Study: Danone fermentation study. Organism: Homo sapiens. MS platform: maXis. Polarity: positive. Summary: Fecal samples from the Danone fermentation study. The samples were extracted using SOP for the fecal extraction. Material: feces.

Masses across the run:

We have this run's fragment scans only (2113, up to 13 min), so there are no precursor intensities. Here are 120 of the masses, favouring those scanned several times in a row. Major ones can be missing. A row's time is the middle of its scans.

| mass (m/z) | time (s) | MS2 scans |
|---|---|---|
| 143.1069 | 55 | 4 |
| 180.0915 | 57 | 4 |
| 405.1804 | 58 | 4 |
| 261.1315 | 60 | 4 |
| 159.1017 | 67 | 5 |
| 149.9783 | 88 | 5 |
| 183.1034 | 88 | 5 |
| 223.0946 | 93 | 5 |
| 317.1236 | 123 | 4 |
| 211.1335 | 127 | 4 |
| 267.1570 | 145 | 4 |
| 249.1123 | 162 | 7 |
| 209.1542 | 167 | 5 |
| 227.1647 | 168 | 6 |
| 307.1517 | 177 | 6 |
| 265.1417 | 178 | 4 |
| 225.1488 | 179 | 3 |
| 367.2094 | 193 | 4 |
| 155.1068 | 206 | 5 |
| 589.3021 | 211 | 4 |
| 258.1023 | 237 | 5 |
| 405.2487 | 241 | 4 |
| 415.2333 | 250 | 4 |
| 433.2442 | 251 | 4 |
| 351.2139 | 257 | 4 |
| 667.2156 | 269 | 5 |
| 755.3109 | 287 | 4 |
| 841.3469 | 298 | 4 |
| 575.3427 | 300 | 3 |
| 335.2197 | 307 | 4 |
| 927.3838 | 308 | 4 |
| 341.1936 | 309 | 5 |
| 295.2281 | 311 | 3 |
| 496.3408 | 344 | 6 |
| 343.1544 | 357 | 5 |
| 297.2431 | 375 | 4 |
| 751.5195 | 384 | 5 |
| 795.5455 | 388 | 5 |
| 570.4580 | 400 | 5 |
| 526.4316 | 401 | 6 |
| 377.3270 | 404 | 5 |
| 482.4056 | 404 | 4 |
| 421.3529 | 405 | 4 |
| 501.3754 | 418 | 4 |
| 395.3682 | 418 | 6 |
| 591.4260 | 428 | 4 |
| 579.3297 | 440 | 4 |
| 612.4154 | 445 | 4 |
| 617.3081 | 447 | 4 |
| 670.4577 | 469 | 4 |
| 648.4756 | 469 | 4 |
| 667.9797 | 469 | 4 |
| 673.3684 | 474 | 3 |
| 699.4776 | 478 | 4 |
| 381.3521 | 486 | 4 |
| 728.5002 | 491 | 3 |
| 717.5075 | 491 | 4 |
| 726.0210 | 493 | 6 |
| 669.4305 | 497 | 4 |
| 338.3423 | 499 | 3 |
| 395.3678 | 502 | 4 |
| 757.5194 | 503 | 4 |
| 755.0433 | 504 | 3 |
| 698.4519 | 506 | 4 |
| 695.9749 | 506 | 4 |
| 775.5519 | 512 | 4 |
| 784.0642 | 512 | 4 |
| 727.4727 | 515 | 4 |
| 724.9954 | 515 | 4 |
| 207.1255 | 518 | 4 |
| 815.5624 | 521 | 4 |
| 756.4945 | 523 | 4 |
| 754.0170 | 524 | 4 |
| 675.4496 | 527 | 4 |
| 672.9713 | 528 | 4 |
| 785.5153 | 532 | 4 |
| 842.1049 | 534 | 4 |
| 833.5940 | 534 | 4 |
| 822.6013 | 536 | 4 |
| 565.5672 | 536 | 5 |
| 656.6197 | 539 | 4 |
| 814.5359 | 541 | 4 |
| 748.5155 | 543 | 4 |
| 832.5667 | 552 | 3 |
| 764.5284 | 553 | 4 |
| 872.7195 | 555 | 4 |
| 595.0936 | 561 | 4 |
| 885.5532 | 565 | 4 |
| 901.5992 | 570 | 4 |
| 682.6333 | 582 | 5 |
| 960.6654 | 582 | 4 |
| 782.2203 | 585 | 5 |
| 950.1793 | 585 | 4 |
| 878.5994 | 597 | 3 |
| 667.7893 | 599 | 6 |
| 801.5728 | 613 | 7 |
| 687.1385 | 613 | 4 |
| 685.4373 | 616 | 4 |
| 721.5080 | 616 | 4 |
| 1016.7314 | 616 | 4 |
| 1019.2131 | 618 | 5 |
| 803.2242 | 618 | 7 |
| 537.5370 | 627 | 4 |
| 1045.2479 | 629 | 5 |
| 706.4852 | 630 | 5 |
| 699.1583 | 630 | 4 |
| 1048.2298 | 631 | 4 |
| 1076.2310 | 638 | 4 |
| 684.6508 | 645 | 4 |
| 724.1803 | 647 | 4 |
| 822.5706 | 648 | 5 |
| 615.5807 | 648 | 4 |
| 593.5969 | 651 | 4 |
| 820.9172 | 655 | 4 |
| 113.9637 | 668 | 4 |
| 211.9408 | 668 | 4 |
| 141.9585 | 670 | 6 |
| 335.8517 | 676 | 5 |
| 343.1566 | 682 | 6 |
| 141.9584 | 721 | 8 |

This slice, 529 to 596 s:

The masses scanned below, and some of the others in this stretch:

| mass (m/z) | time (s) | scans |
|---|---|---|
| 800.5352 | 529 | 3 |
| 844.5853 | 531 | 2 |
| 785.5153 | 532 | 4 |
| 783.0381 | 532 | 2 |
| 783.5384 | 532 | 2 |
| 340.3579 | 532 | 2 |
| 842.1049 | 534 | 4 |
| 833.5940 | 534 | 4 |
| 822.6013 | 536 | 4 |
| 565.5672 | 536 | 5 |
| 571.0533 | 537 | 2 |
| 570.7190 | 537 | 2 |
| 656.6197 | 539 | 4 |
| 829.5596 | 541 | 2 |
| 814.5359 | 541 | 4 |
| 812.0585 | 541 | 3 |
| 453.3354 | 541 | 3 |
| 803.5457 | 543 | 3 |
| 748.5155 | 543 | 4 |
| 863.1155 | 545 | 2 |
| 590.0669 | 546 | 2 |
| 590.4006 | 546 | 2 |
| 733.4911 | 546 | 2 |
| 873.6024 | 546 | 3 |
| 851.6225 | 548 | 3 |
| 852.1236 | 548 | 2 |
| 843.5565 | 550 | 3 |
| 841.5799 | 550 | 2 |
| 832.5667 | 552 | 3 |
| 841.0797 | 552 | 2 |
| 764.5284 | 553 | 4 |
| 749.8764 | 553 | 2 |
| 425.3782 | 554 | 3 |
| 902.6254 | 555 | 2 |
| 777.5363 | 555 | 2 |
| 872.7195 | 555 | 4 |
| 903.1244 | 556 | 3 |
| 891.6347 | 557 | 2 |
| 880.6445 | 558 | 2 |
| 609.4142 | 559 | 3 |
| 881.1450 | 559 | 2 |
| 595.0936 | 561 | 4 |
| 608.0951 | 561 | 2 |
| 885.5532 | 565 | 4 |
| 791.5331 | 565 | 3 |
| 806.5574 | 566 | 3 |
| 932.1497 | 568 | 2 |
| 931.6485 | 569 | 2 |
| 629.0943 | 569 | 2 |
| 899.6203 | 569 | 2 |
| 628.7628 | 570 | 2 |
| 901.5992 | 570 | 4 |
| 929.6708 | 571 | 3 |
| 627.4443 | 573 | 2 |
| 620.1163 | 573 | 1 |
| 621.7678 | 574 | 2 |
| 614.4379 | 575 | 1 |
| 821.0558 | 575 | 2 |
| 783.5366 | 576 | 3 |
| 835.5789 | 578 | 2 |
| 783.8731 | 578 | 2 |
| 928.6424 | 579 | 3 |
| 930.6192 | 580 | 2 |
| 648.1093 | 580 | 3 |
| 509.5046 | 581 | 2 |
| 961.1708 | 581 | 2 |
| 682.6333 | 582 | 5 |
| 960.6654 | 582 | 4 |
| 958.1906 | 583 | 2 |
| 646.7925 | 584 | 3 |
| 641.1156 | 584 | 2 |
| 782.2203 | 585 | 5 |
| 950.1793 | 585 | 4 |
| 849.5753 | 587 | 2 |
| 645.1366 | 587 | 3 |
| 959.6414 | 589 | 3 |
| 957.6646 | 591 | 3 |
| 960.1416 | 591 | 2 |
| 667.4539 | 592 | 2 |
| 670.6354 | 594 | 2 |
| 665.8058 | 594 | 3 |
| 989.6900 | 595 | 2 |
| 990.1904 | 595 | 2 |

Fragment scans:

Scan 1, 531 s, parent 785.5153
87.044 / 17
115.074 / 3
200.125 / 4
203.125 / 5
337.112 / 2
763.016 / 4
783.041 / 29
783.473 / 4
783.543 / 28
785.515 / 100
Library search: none. Formula: undetermined. Low-mass fragments fit 87.044 C4H7O2+.

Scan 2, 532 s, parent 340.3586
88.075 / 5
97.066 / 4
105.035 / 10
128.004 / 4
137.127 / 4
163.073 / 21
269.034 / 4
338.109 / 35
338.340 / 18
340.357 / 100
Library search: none. Formula: undetermined. Low-mass fragments fit 97.066 C6H9O+, 88.075 C4H10NO+.

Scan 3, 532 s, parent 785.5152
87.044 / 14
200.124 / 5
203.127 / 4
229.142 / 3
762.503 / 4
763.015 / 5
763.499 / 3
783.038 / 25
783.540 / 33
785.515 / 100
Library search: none. Formula: undetermined. Low-mass fragments fit 87.044 C4H7O2+.

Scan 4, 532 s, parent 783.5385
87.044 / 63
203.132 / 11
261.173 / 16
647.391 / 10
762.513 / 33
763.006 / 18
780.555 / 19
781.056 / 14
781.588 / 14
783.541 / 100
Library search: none. Formula: undetermined. Low-mass fragments fit 87.044 C4H7O2+.

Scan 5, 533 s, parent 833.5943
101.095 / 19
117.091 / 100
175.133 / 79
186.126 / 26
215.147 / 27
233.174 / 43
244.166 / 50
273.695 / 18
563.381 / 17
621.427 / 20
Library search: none. Formula: undetermined. Low-mass fragments fit 117.091 C6H13O2+.

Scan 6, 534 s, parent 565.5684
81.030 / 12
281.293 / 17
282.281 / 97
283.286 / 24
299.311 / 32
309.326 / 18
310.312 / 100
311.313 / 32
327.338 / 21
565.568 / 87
Likely N-[2-(hexadecanoylamino)ethyl]octadecanamide, CCCCCCCCCCCCCCCCCC(=O)NCCNC(=O)CCCCCCCCCCCCCCC or a close isomer (C36H72N2O2, [M+H]+). (p = 0.71)

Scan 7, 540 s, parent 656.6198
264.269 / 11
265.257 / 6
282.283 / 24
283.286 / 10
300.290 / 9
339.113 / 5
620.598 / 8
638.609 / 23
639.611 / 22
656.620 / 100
The ion is C40H82NO5+. A better scan would help confirm this.

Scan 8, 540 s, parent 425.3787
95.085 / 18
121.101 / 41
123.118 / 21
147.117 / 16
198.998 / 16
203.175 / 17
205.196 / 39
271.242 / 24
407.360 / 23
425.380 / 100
The ion is C30H49O+.

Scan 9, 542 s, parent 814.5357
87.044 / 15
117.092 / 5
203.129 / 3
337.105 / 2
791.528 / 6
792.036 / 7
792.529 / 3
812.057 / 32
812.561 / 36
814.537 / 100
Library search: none. Formula: undetermined. Low-mass fragments fit 117.092 C6H13O2+, 87.044 C4H7O2+.

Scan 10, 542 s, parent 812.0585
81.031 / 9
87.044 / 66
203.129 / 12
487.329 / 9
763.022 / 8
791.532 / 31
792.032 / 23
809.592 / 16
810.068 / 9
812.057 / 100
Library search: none. Formula: undetermined. Low-mass fragments fit 87.044 C4H7O2+.

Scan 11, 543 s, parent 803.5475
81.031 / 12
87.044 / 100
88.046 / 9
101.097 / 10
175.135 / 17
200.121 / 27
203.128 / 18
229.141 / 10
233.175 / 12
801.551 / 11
Tentative composition C48H76NaO8+. A better scan would help confirm this. (p = 0.69)

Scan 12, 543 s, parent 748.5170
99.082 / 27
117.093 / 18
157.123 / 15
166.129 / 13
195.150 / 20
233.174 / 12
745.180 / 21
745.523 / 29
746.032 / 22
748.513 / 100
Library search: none. Formula: undetermined. Low-mass fragments fit 157.123 C9H17O2+.

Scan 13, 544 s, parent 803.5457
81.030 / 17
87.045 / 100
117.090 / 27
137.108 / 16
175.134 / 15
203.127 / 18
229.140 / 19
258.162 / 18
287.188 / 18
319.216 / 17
Tentative composition C48H76NaO8+. A better scan would help confirm this. (p = 0.72)

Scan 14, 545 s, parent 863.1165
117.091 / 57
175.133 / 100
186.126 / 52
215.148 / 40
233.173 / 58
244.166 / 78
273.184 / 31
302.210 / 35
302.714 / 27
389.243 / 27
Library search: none. Formula: undetermined. Low-mass fragments fit 117.091 C6H13O2+.

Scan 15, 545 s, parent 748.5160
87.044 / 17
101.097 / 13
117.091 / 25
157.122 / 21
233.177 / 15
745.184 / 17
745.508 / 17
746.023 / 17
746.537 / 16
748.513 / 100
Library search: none. Formula: undetermined. Low-mass fragments fit 117.091 C6H13O2+, 101.097 C6H13O+, 87.044 C4H7O2+.

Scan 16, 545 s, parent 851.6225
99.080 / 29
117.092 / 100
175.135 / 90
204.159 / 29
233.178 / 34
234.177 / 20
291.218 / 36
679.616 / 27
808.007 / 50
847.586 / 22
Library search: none. Formula: undetermined. Low-mass fragments fit 117.092 C6H13O2+.

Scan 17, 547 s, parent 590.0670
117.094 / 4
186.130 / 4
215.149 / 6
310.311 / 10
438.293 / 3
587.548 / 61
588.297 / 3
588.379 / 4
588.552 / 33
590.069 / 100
Reads as inorganic or metal-containing ion. (p = 0.80)

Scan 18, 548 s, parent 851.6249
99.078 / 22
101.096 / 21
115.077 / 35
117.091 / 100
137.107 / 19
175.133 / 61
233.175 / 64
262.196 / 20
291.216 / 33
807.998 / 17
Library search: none. Formula: undetermined. Low-mass fragments fit 137.107 C8H13N2+.

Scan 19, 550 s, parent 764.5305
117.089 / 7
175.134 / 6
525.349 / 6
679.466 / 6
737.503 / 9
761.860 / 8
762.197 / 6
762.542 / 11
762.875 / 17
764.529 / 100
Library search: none. Formula: undetermined.

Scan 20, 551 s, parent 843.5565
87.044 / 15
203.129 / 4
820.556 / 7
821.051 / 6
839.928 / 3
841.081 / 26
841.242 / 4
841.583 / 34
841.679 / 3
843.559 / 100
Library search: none. Formula: undetermined. Low-mass fragments fit 87.044 C4H7O2+.

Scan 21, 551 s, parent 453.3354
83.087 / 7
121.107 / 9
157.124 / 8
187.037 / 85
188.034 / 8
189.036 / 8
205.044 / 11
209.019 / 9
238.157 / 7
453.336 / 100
Tentative composition C30H45O3+.

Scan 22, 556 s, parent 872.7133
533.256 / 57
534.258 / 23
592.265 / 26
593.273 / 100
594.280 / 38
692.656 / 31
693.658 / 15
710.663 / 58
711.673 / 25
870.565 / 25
The ion is C50H98NO10+.

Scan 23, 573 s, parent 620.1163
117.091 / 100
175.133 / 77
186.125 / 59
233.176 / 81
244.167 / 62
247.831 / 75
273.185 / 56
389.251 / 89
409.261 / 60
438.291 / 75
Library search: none. Formula: undetermined. Low-mass fragments fit 117.091 C6H13O2+.

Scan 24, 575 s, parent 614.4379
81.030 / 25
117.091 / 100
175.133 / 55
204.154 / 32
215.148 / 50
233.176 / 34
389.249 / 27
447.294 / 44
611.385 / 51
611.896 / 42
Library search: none. Formula: undetermined.

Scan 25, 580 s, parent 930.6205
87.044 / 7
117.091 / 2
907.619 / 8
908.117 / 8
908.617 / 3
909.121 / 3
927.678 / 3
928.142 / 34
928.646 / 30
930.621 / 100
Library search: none. Formula: undetermined. Low-mass fragments fit 117.091 C6H13O2+, 87.044 C4H7O2+.

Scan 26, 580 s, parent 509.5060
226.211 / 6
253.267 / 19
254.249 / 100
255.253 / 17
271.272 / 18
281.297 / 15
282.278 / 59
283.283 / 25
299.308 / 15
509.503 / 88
Likely formula C32H64N2O2 ([M+H]+, ion C32H65N2O2+). A better scan would help confirm this. (p = 0.77).
Structure candidates for C32H64N2O2 [M+H]+, most likely first:
N-[2-(tetradecanoylamino)ethyl]hexadecanamide, CCCCCCCCCCCCCCCC(=O)NCCNC(=O)CCCCCCCCCCCCC: 47%
none of these: 53%

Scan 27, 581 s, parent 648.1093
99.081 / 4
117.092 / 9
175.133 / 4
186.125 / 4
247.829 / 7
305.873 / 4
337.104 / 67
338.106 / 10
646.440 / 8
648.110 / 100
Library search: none. Formula: undetermined. Low-mass fragments fit 117.092 C6H13O2+, 99.081 C6H11O+.

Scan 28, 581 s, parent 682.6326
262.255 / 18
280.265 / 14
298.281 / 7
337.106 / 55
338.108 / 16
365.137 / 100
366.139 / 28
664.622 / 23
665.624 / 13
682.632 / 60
The ion is C42H84NO5+.

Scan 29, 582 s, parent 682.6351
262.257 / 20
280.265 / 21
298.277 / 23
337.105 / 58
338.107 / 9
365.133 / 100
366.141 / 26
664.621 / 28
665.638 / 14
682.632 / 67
The ion is C42H84NO5+.

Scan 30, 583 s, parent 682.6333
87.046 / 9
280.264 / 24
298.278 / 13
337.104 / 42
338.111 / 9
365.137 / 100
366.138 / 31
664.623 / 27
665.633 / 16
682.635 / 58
The ion is C42H84NO5+.

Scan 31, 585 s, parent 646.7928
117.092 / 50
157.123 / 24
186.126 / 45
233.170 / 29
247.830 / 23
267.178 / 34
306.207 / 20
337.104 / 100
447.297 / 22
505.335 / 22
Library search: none. Formula: undetermined. Low-mass fragments fit 117.092 C6H13O2+.

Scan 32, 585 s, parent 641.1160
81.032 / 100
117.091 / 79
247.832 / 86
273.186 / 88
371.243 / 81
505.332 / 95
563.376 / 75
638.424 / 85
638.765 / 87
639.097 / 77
Tentative composition C30H25O16+. A better scan would help confirm this. Much of the strong signal is not assigned to this ion.

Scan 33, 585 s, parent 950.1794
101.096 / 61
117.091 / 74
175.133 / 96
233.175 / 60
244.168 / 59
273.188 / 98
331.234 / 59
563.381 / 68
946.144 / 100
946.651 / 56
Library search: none. Formula: undetermined. Low-mass fragments fit 117.091 C6H13O2+.

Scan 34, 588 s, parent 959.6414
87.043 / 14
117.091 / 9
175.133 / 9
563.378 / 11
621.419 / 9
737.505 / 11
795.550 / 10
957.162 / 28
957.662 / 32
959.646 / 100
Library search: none. Formula: undetermined. Low-mass fragments fit 87.043 C4H7O2+.

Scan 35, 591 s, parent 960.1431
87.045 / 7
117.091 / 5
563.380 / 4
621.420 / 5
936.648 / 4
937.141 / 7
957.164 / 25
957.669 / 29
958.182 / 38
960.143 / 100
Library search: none. Formula: undetermined. Low-mass fragments fit 117.091 C6H13O2+, 87.045 C4H7O2+.

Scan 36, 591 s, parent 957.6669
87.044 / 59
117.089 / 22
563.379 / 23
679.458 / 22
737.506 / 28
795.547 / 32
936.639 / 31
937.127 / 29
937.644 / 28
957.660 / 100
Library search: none. Formula: undetermined. Low-mass fragments fit 87.044 C4H7O2+.

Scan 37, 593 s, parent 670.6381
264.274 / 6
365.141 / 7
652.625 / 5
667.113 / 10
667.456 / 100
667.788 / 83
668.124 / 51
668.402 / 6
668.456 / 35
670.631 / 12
Tentative composition C41H84NO5+. Much of the strong signal is not assigned to this ion.

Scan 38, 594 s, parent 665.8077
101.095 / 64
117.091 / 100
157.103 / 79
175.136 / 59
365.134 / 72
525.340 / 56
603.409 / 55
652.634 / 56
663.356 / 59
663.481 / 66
Reads as inorganic or metal-containing ion. A better scan would help confirm this. (p = 0.62)

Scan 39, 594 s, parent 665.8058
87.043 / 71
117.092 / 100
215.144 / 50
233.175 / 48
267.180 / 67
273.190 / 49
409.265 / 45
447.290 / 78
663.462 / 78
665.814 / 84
Reads as inorganic or metal-containing ion. A better scan would help confirm this. (p = 0.77)

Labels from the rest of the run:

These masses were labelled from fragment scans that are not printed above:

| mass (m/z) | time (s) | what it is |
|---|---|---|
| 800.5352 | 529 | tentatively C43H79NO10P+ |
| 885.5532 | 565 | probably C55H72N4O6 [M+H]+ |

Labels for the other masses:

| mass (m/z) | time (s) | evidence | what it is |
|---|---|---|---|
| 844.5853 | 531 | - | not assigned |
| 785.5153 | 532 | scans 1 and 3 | not assigned |
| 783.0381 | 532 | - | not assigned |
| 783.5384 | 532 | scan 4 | not assigned |
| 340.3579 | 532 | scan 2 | not assigned |
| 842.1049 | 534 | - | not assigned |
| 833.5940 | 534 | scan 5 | not assigned |
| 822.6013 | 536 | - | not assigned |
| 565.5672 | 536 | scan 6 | likely N-[2-(hexadecanoylamino)ethyl]octadecanamide or an isomer, C36H72N2O2 [M+H]+, usually a lab contaminant |
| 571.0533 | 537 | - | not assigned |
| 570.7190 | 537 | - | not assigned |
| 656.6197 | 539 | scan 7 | probably C40H82NO5+ |
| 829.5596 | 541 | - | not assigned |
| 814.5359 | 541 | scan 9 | not assigned |
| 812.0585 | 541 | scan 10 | not assigned |
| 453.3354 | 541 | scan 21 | tentatively C30H45O3+ |
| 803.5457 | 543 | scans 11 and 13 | tentatively C48H76NaO8+ |
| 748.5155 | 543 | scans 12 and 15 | not assigned |
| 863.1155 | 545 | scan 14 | not assigned |
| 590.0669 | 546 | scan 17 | probably an inorganic or metal-containing ion |
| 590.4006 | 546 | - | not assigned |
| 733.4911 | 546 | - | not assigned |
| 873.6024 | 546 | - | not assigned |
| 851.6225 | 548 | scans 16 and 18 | not assigned |
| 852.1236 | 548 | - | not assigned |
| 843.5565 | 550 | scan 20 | not assigned |
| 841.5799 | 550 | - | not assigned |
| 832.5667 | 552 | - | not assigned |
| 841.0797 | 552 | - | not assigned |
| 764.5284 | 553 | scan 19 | not assigned |
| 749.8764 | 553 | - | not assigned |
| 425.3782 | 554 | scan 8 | probably C30H49O+ |
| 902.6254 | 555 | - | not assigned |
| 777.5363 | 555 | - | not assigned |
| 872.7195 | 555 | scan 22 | probably C50H98NO10+ |
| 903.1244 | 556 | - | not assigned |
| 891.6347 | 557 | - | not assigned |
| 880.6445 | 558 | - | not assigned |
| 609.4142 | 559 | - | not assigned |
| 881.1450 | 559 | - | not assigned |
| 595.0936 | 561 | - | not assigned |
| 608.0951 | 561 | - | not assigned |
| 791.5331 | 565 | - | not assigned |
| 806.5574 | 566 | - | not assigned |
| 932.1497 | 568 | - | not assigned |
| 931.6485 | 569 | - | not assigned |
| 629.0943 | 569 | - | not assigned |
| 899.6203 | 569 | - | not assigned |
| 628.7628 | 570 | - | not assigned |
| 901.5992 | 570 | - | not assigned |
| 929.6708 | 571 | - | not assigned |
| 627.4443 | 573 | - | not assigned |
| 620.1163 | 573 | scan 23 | not assigned |
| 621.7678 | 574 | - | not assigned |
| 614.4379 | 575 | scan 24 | not assigned |
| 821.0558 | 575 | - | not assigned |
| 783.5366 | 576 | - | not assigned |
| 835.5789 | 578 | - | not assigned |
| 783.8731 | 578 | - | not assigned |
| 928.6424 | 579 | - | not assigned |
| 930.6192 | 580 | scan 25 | not assigned |
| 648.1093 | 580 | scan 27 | not assigned |
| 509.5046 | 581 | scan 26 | probably C32H64N2O2 [M+H]+ |
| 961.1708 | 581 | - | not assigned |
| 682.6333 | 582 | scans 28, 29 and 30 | probably C42H84NO5+ |
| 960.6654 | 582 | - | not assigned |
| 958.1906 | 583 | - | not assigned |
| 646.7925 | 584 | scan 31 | not assigned |
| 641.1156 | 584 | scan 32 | tentatively C30H25O16+ (the spectrum may be mixed) |
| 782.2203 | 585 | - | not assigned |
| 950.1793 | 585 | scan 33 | not assigned |
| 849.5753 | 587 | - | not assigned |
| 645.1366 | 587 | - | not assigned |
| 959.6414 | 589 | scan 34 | not assigned |
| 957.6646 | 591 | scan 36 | not assigned |
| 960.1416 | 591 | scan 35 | not assigned |
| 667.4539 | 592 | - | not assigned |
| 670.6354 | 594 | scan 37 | tentatively C41H84NO5+ (the spectrum may be mixed) |
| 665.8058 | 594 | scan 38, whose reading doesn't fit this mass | not assigned |
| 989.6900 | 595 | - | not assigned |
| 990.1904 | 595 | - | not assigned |